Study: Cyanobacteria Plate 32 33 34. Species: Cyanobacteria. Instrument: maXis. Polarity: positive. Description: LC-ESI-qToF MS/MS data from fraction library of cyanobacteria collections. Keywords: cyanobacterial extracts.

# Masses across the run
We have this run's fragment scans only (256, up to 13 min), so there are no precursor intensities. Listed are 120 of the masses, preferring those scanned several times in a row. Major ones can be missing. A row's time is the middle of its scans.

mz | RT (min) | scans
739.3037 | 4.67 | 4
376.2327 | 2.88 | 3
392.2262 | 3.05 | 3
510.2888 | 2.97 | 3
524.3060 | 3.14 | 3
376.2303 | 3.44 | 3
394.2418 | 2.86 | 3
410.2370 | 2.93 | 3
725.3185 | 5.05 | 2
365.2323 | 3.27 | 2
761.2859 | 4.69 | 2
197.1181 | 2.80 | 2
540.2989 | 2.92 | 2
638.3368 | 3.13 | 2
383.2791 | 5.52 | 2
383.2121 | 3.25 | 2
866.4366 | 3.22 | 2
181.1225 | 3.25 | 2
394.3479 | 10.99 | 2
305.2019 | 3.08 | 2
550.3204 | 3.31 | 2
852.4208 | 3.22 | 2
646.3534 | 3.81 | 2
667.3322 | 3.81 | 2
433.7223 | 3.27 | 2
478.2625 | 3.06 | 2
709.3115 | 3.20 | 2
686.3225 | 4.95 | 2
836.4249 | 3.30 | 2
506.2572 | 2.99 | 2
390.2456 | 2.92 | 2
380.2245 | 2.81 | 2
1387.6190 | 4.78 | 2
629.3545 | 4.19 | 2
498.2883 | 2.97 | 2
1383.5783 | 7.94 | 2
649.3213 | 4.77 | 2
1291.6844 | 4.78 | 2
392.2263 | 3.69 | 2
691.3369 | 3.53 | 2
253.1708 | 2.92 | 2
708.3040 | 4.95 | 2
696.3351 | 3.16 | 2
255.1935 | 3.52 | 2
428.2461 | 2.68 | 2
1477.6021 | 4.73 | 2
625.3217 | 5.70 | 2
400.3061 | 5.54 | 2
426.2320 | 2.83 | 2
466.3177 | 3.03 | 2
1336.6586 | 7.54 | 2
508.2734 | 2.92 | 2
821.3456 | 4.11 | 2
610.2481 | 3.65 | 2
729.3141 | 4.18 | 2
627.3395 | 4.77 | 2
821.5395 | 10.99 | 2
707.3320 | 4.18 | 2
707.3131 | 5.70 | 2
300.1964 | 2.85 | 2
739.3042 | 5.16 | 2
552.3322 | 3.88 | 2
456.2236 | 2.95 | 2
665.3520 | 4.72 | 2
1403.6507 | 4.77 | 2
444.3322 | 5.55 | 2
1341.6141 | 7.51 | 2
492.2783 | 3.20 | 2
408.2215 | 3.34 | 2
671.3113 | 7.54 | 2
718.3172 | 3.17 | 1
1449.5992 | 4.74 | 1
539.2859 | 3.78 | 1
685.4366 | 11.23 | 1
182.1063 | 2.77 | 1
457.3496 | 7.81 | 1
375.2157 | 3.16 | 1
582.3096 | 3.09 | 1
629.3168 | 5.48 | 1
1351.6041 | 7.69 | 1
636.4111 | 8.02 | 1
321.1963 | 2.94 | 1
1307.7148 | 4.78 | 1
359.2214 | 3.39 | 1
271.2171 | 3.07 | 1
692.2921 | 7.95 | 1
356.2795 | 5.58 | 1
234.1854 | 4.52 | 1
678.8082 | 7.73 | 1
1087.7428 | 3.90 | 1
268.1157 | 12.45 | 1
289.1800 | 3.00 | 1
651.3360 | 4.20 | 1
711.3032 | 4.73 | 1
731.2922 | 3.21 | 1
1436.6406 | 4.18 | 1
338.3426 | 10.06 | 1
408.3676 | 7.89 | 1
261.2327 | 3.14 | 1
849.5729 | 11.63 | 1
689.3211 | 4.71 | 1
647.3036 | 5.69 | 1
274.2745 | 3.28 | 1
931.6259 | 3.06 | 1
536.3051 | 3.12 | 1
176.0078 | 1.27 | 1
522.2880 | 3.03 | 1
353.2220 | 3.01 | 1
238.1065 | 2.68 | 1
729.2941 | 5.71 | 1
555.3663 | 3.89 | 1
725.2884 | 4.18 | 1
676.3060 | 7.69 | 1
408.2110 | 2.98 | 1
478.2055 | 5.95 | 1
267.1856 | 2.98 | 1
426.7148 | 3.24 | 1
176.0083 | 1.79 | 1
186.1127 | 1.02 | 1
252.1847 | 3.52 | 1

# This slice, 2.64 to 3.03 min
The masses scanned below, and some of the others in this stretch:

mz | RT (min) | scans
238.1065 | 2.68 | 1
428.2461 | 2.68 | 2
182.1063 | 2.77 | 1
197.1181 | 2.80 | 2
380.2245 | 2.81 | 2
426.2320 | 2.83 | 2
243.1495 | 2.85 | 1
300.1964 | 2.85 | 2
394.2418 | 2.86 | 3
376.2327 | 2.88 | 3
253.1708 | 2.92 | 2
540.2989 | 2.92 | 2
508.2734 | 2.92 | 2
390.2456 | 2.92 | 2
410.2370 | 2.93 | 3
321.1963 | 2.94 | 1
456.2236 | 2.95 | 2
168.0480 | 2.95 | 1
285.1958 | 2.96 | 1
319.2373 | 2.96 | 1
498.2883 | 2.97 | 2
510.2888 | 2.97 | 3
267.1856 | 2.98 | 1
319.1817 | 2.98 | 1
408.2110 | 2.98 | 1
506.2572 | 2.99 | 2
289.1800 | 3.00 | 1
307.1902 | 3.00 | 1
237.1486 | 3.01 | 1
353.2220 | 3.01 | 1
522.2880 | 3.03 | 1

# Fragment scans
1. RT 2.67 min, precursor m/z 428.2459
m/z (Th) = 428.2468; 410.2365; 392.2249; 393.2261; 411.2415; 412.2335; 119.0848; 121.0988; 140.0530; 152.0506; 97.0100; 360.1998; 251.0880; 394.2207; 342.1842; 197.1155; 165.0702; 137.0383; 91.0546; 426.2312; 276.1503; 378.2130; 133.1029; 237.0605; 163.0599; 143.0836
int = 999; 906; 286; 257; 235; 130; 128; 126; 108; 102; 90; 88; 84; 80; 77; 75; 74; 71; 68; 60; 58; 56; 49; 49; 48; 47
Ion formula probably C22H38NO5S+. Another ion of the same compound would help confirm this.
Peak formulas, by exact mass: 91.0546: C7H7+; 97.0100: C5H5S+; 119.0848: C9H11+; 140.0530: C7H10NS+; 163.0599: C6H11O5+; 165.0702: C13H9+; 360.1998: C21H30NO2S+; 392.2249: C22H34NO3S+; 410.2365: C22H36NO4S+; 428.2468: C22H38NO5S+ (precursor)

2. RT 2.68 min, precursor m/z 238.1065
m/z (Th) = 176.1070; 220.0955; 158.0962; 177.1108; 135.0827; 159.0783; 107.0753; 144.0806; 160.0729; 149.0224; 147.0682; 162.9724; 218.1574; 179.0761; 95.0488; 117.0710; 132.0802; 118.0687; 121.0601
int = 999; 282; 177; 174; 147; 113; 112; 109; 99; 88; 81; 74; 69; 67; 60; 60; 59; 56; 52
Ion formula probably C12H16NO4+.
Peak formulas, by exact mass: 95.0488: C6H7O+; 132.0802: C9H10N+; 144.0806: C10H10N+; 149.0224: C8H5O3+; 158.0962: C11H12N+; 176.1070: C11H14NO+; 220.0955: C12H14NO3+

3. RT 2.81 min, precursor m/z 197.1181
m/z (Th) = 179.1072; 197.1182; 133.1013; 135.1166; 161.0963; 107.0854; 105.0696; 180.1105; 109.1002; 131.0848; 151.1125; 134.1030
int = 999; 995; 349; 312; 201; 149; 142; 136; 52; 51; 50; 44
The ion is C11H17O3+. Class: Benzofurans.
Peak formulas, by exact mass: 105.0696: C8H9+; 107.0854: C8H11+; 109.1002: C8H13+; 131.0848: C10H11+; 133.1013: C10H13+; 135.1166: C10H15+; 151.1125: C10H15O+; 161.0963: C11H13O+; 179.1072: C11H15O2+; 197.1182: C11H17O3+ (precursor)

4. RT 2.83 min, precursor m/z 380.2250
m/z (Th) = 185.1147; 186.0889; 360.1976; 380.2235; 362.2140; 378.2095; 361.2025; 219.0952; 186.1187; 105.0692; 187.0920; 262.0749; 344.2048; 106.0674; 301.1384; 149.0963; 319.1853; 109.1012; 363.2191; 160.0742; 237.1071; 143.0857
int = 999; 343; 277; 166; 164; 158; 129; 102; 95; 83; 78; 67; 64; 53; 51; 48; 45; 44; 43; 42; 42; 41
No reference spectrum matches. No confident formula. Precursor loses H2O to 362.2140. Small ions: 105.0692 C8H9+.

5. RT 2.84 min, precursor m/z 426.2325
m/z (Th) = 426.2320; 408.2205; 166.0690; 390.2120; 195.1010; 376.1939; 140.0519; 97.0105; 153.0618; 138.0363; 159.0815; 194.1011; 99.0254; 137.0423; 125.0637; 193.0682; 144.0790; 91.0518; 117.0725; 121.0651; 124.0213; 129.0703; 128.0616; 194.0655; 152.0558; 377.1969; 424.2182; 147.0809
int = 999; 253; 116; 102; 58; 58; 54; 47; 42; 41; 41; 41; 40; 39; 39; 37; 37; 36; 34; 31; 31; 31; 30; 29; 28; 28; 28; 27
Ion formula probably C22H36NO5S+. A better scan would help confirm this.
Peak formulas, by exact mass: 97.0105: C5H5S+; 99.0254: C5H7S+; 117.0725: C6H13S+; 121.0651: C8H9O+; 124.0213: C6H6NS+; 128.0616: C10H8+•; 129.0703: C10H9+; 137.0423: C8H9S+; 138.0363: C7H8NS+; 140.0519: C7H10NS+; 147.0809: C10H11O+; 152.0558: C4H10NO5+; 166.0690: C9H12NS+; 193.0682: C11H13OS+; 194.1011: C7H16NO5+; 195.1010: C11H15O3+; 376.1939: C21H30NO3S+; 390.2120: C22H32NO3S+; 408.2205: C22H34NO4S+; 426.2320: C22H36NO5S+ (precursor)

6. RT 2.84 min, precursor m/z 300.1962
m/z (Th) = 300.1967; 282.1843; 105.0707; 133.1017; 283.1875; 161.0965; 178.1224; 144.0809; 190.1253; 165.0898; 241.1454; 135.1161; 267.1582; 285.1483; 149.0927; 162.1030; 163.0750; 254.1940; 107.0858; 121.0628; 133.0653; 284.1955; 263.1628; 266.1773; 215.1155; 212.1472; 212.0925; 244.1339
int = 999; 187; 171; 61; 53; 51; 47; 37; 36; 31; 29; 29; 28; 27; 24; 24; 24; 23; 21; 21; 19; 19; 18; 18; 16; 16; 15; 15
C19H26NO2+; most likely C19H25NO2 as [M+H]+. No structure assigned.
Peak formulas, by exact mass: 105.0707: C8H9+; 107.0858: C8H11+; 133.0653: C9H9O+; 133.1017: C10H13+; 135.1161: C10H15+; 144.0809: C10H10N+; 161.0965: C11H13O+; 162.1030: C11H14O+•; 163.0750: C10H11O2+; 165.0898: C10H13O2+; 178.1224: C11H16NO+; 241.1454: C16H19NO+•; 244.1339: C15H18NO2+; 282.1843: C19H24NO+; 300.1967: C19H26NO2+ (precursor)
Structure candidates for C19H25NO2 [M+H]+, most likely first: nylidrin, CC(CCc1ccccc1)NC(C)C(O)c1ccc(O)cc1 10%; CC1(C)C(=O)C(C#N)=CC2(C)C3=CCCC(O)C3(C)CCC12 10%; Cliropamine, Cc1ccc(C(O)C(C)NCCCc2ccccc2)cc1O 5%; other 75%

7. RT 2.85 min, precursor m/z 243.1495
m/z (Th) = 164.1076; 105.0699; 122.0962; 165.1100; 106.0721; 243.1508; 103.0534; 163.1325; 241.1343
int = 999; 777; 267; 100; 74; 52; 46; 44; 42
C15H19N2O+; most likely C15H18N2O as [M+H]+. No structure assigned.
Peak formulas, by exact mass: 103.0534: C8H7+; 105.0699: C8H9+; 122.0962: C8H12N+; 164.1076: C10H14NO+; 243.1508: C15H19N2O+ (precursor)

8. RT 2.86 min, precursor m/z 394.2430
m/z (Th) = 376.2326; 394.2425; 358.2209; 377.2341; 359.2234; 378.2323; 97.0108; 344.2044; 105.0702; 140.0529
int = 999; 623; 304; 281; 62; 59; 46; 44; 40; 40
Ion formula probably C22H36NO3S+. A better scan would help confirm this.
Peak formulas, by exact mass: 97.0108: C5H5S+; 105.0702: C8H9+; 140.0529: C7H10NS+; 344.2044: C21H30NOS+; 358.2209: C22H32NOS+; 376.2326: C22H34NO2S+; 394.2425: C22H36NO3S+ (precursor)

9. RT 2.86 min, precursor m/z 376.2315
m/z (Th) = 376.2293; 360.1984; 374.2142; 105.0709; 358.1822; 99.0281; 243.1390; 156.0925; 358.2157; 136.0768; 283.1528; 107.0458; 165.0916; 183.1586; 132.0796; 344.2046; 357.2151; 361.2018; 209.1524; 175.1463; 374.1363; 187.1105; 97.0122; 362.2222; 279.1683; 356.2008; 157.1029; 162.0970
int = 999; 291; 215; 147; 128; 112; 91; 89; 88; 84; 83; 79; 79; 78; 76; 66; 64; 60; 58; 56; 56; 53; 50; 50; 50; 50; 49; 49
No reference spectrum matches. Ranked ion formulas (unconfirmed): C16H35NNaO7+, score 0.70. If right, neutral C16H35NO7, [M+Na]+. Assuming C16H35NNaO7+: fragments: 360.1984 C15H31NNaO7+, 344.2046 C15H31NNaO6+, 187.1105 C13H15O+, 165.0916 C10H13O2+, 132.0796 C9H10N+, 105.0709 C8H9+. Precursor loses CH4O to 344.2046.

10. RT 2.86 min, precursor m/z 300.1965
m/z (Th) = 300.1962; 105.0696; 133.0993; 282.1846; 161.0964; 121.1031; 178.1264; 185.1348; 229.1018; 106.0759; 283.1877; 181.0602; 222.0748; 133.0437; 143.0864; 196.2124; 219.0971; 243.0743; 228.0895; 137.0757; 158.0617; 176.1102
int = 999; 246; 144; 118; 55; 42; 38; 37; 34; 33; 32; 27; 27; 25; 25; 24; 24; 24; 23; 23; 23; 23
C19H26NO2+; most likely C19H25NO2 as [M+H]+. No structure assigned.
Peak formulas, by exact mass: 105.0696: C8H9+; 143.0864: C11H11+; 161.0964: C11H13O+; 282.1846: C19H24NO+; 300.1962: C19H26NO2+ (precursor)
Structure candidates for C19H25NO2 [M+H]+, most likely first: nylidrin, CC(CCc1ccccc1)NC(C)C(O)c1ccc(O)cc1 13%; 8-(3-oxocyclopropen-1-yl)-N-(2-phenylethyl)octanamide, O=C(CCCCCCCc1cc1=O)NCCc1ccccc1 4%; CC12COC3(C(=O)NCCc4ccccc4)CC1CCC32C 4%; other 79%

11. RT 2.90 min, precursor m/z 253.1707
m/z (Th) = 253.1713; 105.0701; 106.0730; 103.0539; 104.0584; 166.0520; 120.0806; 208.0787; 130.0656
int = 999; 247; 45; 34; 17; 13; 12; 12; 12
C17H21N2+; most likely C17H20N2 as [M+H]+. No structure assigned. A better scan would help confirm this.
Peak formulas, by exact mass: 103.0539: C8H7+; 105.0701: C8H9+; 120.0806: C8H10N+; 130.0656: C9H8N+; 253.1713: C17H21N2+ (precursor)

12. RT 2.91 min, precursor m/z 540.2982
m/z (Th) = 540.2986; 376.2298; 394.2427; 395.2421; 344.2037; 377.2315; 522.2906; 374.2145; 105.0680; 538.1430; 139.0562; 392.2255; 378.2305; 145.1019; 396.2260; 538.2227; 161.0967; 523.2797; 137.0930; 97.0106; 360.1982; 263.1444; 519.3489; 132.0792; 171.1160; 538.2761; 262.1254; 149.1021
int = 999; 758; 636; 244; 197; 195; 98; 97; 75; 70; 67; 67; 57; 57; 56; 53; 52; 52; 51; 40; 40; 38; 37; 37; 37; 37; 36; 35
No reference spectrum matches. Ranked ion formulas (unconfirmed): C26H47NNaO7S+, score 0.29. Small ions: 145.1019 C11H13+.

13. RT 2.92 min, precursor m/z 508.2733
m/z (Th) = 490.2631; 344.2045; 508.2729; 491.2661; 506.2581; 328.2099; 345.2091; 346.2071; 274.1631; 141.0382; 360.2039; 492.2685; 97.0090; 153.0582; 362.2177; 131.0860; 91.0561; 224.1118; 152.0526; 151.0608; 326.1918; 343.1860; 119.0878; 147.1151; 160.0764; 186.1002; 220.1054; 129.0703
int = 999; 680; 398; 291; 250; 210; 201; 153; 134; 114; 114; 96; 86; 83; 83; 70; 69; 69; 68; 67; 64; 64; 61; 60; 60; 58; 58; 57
Ion formula probably C27H42NO6S+. A better scan would help confirm this.
Peak formulas, by exact mass: 119.0878: C6H15S+; 129.0703: C10H9+; 131.0860: C10H11+; 141.0382: C3H9O6+; 151.0608: C5H11O5+; 152.0526: C8H10NS+; 153.0582: C5H13O3S+; 160.0764: C10H10NO+; 328.2099: C21H30NS+; 490.2631: C27H40NO5S+; 508.2729: C27H42NO6S+ (precursor)

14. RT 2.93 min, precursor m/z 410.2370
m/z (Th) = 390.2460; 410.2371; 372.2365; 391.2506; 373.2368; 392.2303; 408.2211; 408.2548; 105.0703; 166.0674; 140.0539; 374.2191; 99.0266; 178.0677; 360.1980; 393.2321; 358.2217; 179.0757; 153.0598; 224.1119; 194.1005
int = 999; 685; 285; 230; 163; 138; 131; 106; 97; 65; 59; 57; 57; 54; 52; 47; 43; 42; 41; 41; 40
Ion formula probably C22H36NO4S+. A better scan would help confirm this. Much of the strong signal is not assigned to this ion.

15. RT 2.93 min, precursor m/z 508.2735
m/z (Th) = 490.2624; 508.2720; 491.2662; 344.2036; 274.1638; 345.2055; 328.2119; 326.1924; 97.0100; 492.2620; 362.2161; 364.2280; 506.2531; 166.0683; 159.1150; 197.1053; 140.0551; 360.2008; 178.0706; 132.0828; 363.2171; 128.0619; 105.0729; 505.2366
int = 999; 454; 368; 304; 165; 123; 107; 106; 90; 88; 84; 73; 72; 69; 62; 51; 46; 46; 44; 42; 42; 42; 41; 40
Ion formula probably C27H42NO6S+. A better scan would help confirm this.
Peak formulas, by exact mass: 97.0100: C5H5S+; 105.0729: C5H13S+; 140.0551: C3H10NO5+; 166.0683: C9H12NS+; 178.0706: C6H12NO5+; 326.1924: C21H28NS+; 328.2119: C17H30NO5+; 344.2036: C21H30NOS+; 360.2008: C21H30NO2S+; 362.2161: C21H32NO2S+; 363.2171: C21H31O5+; 490.2624: C27H40NO5S+; 508.2720: C27H42NO6S+ (precursor)

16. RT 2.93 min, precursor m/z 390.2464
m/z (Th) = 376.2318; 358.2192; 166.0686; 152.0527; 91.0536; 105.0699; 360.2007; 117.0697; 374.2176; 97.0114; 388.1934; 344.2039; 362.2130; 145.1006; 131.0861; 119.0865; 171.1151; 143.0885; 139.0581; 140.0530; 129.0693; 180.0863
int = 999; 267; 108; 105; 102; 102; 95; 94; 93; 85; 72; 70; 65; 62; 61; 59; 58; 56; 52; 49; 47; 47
Ion formula probably C23H36NO2S+.
Peak formulas, by exact mass: 91.0536: C7H7+; 97.0114: C5H5S+; 105.0699: C8H9+; 117.0697: C9H9+; 119.0865: C9H11+; 129.0693: C10H9+; 131.0861: C10H11+; 139.0581: C8H11S+; 140.0530: C7H10NS+; 143.0885: C8H15S+; 145.1006: C11H13+; 152.0527: C8H10NS+; 166.0686: C9H12NS+; 344.2039: C21H30NOS+; 358.2192: C22H32NOS+; 360.2007: C21H30NO2S+; 362.2130: C21H32NO2S+; 376.2318: C22H34NO2S+
Structure candidates for C23H35NO2S [M+H]+, most likely first: CCC(=O)CC(CCC=CC=CCCC=CC1CSC(C2CC2C)=N1)OC 21%; other 79%

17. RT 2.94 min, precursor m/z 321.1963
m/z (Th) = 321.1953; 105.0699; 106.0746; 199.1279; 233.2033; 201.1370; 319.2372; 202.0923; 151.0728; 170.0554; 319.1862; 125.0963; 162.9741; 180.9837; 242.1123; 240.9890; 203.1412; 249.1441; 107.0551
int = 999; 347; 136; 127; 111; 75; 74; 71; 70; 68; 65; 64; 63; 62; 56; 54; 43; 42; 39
Ion formula probably C21H25N2O+.

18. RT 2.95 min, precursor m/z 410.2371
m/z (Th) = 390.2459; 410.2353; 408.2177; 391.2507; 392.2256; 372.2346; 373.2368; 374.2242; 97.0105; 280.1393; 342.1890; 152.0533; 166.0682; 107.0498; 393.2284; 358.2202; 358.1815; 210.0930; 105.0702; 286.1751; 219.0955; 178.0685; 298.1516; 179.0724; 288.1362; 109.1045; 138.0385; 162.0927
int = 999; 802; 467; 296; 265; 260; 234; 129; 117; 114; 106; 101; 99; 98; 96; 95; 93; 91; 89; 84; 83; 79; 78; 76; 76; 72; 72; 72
Ion formula probably C22H36NO4S+. A better scan would help confirm this.

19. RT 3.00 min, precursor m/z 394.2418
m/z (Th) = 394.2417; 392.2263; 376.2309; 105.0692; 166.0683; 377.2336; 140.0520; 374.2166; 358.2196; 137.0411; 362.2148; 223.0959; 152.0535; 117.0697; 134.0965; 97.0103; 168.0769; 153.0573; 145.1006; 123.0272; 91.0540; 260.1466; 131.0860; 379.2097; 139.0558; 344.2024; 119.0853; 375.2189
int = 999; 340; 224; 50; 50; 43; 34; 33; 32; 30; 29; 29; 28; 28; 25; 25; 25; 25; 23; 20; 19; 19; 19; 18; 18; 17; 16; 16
Ion formula probably C22H36NO3S+. A better scan would help confirm this.

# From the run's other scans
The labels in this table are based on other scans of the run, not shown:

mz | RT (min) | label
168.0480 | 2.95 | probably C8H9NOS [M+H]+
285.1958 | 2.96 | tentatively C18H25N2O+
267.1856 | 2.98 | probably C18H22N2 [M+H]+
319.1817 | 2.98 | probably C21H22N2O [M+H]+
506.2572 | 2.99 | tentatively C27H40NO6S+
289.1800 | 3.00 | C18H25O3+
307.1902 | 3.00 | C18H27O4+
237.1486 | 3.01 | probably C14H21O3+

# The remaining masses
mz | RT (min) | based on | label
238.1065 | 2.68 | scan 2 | tentatively C12H16NO4+
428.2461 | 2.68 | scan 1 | tentatively C22H38NO5S+
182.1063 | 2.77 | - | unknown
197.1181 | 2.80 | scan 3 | C11H17O3+
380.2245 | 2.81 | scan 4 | unknown
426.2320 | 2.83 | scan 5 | tentatively C22H36NO5S+
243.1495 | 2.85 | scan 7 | probably C15H18N2O [M+H]+
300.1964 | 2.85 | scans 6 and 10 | probably C19H25NO2 [M+H]+
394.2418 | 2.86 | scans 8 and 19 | tentatively C22H36NO3S+
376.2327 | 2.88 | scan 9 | unknown
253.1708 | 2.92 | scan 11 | probably C17H20N2 [M+H]+
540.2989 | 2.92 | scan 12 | unknown
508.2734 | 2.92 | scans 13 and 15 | tentatively C27H42NO6S+
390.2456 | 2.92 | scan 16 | tentatively C23H36NO2S+
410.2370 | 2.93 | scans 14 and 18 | tentatively C22H36NO4S+ (the spectrum may be mixed)
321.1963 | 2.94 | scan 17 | tentatively C21H25N2O+
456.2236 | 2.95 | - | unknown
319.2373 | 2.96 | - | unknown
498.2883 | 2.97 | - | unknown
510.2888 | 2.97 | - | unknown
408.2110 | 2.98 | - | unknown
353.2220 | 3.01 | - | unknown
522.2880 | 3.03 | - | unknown